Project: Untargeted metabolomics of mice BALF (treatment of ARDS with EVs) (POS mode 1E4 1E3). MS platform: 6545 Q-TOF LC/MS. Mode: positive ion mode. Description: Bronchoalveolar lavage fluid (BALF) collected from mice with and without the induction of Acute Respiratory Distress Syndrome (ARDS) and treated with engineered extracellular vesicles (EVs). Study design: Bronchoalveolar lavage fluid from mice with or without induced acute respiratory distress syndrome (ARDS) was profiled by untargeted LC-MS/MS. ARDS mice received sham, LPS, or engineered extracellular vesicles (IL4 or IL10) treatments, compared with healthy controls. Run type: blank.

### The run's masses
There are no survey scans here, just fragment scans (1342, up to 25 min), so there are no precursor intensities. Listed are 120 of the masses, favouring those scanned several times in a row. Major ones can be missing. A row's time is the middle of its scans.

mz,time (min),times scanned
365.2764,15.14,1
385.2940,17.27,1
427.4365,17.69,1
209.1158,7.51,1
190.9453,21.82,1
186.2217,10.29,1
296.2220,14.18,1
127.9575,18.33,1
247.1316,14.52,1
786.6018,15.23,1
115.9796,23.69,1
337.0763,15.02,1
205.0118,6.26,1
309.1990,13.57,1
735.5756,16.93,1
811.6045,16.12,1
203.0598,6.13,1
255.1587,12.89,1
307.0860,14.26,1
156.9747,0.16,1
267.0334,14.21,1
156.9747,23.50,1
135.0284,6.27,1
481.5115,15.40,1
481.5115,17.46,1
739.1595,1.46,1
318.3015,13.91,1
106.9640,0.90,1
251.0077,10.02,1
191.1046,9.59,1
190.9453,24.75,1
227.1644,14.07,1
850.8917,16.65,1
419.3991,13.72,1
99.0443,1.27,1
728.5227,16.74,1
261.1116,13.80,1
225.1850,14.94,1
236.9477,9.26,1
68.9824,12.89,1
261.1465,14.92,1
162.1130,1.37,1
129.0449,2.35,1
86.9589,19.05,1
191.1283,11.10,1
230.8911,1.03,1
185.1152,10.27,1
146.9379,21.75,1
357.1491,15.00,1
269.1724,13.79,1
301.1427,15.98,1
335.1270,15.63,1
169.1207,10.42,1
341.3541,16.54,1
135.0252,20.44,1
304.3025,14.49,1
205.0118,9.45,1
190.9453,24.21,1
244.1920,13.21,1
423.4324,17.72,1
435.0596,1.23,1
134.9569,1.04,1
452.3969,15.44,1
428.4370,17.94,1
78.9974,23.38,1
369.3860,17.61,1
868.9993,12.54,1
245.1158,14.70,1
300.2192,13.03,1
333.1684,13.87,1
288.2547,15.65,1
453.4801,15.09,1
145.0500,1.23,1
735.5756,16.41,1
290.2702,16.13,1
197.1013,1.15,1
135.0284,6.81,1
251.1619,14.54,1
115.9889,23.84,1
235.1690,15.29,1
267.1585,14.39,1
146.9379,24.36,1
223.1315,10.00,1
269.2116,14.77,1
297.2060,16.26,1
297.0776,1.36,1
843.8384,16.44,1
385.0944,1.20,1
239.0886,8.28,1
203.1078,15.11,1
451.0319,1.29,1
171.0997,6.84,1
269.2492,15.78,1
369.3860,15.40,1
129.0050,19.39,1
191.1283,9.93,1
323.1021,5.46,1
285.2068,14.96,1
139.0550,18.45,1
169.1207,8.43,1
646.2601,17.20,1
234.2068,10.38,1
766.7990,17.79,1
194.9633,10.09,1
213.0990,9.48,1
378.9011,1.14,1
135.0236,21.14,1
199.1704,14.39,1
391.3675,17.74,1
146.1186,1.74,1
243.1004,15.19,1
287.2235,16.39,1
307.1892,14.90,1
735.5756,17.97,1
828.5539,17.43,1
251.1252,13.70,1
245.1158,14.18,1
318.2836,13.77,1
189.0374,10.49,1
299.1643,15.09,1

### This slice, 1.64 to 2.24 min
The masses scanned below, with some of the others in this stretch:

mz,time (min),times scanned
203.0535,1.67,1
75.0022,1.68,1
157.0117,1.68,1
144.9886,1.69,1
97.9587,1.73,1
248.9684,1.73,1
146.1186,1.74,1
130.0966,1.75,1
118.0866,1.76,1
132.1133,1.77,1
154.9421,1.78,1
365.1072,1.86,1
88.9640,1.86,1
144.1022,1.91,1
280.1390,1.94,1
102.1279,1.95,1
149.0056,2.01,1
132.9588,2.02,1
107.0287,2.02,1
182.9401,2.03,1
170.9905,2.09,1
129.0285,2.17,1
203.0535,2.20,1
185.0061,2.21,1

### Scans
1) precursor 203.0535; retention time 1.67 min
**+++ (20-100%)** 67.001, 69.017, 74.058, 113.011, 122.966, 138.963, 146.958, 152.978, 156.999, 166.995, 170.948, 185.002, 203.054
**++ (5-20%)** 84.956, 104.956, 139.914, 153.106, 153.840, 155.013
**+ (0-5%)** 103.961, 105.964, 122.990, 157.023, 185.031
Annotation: Reads as inorganic or metal-containing ion. This scan alone may not settle the call.

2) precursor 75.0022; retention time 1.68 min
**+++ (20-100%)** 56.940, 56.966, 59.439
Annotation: Reads as inorganic or metal-containing ion. This scan alone may not settle the call.

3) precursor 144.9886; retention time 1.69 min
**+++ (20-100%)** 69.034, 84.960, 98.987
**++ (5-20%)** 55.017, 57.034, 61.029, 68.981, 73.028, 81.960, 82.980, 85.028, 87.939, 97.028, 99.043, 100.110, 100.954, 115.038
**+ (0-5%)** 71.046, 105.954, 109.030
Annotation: No confident formula. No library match.

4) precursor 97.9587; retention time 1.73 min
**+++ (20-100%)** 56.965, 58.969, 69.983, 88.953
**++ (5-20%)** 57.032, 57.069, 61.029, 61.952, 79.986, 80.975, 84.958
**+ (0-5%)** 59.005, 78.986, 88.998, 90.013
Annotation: Reads as inorganic or metal-containing ion.

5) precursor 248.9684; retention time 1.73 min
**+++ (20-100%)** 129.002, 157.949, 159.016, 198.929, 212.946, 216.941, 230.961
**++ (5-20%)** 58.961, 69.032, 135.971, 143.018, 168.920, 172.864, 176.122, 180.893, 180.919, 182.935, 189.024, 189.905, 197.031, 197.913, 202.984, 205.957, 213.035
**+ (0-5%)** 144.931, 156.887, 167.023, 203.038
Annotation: Neutral losses: CH4O to 216.941, 2 H2O to 212.946. No confident formula. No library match.

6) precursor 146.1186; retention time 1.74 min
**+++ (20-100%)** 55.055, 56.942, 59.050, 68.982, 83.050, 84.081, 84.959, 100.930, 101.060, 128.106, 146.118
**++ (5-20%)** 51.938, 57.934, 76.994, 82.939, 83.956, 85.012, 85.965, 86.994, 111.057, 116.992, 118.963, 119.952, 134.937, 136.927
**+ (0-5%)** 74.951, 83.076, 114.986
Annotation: Composition C7H16NO2+; not identified further.
Fragment ions: 146.118 = precursor | 128.106 = C7H14NO+ (loss of H2O) | 101.060 = C5H9O2+ (loss of C2H7N) | 84.081 = C5H10N+ (loss of C2H6O2) | 83.050 = C5H7O+ | 59.050 = C3H7O+ (loss of C4H9NO) | 55.055 = C4H7+ (loss of C3H9NO2)

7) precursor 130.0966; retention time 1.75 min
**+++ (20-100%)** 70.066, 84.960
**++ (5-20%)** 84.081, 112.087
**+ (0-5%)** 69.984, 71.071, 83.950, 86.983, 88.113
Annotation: Ion formula probably C5H12N3O+. Much of the strong signal is not assigned to this ion.

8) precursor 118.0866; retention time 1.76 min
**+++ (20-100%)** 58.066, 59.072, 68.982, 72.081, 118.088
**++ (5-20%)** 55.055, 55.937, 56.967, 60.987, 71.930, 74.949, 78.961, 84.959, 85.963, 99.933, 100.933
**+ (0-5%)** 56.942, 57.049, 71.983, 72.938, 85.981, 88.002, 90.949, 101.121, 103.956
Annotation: Composition C5H12NO2+; not identified further.

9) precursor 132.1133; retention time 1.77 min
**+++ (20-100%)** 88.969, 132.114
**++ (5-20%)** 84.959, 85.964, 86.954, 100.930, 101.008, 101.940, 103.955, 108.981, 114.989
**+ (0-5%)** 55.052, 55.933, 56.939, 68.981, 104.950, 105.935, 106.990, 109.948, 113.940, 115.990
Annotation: Composition C5H14N3O+; not identified further. This scan alone may not settle the call.

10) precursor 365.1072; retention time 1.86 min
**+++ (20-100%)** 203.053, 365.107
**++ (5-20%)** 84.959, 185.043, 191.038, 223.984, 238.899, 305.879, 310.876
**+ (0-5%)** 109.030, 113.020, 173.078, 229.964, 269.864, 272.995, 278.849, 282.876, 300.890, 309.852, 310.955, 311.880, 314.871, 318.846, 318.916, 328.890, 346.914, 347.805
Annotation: Neutral losses: C6H10O5 to 203.053, C6H12O6 to 185.043. No confident formula. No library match.

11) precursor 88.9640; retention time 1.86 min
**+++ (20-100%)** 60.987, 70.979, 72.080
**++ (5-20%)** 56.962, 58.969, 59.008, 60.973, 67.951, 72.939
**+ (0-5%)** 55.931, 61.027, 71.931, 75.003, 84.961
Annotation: Reads as inorganic or metal-containing ion.

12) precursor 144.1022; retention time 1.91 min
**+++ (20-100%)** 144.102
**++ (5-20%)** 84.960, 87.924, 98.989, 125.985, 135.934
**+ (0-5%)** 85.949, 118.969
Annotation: Ion formula probably C7H14NO2+.

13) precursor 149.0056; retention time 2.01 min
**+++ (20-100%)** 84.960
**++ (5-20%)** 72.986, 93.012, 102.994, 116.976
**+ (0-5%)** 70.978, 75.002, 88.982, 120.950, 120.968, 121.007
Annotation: Reads as inorganic or metal-containing ion.

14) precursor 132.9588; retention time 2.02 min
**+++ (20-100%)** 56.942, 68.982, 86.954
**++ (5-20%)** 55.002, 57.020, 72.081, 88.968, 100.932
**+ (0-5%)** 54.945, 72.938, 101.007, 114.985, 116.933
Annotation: Reads as inorganic or metal-containing ion.

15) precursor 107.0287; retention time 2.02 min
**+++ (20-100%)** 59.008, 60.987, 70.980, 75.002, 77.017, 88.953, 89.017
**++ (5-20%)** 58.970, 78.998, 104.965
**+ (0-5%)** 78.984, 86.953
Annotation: Neutral losses: CH2O to 77.017, CH4O to 75.002, C2H6O to 60.987. No confident formula. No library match.

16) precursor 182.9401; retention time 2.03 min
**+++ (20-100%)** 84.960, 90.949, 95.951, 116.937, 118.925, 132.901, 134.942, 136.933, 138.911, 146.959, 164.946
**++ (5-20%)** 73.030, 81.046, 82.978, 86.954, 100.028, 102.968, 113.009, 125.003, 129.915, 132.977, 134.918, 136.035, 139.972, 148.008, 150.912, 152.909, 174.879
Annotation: Neutral losses: CH2O2 to 136.933. No confident formula. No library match.

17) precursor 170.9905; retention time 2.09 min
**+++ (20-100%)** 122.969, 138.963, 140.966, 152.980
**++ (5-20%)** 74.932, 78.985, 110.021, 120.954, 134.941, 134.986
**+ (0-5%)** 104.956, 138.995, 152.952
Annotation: Reads as inorganic or metal-containing ion.

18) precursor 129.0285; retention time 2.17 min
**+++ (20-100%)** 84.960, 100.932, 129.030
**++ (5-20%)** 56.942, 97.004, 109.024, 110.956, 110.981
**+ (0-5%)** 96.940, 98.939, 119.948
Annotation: Reads as inorganic or metal-containing ion. This scan alone may not settle the call.

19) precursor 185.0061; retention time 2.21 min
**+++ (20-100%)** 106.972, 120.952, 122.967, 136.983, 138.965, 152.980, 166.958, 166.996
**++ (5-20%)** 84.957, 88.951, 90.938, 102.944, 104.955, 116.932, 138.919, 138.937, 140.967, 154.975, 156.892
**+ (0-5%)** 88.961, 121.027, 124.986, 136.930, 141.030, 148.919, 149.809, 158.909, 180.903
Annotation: Reads as inorganic or metal-containing ion.

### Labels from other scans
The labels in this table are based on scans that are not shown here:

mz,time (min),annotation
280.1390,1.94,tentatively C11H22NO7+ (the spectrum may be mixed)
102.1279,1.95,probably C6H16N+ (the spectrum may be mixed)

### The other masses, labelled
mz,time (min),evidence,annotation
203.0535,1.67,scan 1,probably an inorganic or metal-containing ion
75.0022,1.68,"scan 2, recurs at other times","probably an inorganic or metal-containing ion (perhaps background, or a peak's tail)"
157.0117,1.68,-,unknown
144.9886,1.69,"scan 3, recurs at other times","unknown (perhaps background, or a peak's tail)"
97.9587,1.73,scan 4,probably an inorganic or metal-containing ion
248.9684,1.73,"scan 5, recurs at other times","unknown (perhaps background, or a peak's tail)"
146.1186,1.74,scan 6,C7H16NO2+
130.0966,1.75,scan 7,tentatively C5H12N3O+ (the spectrum may be mixed)
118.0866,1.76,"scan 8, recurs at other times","probably C5H12NO2+ (perhaps background, or a peak's tail)"
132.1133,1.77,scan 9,probably C5H14N3O+
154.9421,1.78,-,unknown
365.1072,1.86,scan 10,unknown
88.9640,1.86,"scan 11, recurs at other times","probably an inorganic or metal-containing ion (perhaps background, or a peak's tail)"
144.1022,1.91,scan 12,tentatively C7H14NO2+
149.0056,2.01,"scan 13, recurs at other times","probably an inorganic or metal-containing ion (perhaps background, or a peak's tail)"
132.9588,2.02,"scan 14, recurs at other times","probably an inorganic or metal-containing ion (perhaps background, or a peak's tail)"
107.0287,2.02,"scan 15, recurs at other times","unknown (perhaps background, or a peak's tail)"
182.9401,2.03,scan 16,unknown
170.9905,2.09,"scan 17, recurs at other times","probably an inorganic or metal-containing ion (perhaps background, or a peak's tail)"
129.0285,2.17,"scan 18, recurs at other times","probably an inorganic or metal-containing ion (perhaps background, or a peak's tail)"
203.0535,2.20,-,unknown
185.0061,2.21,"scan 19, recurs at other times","probably an inorganic or metal-containing ion (perhaps background, or a peak's tail)"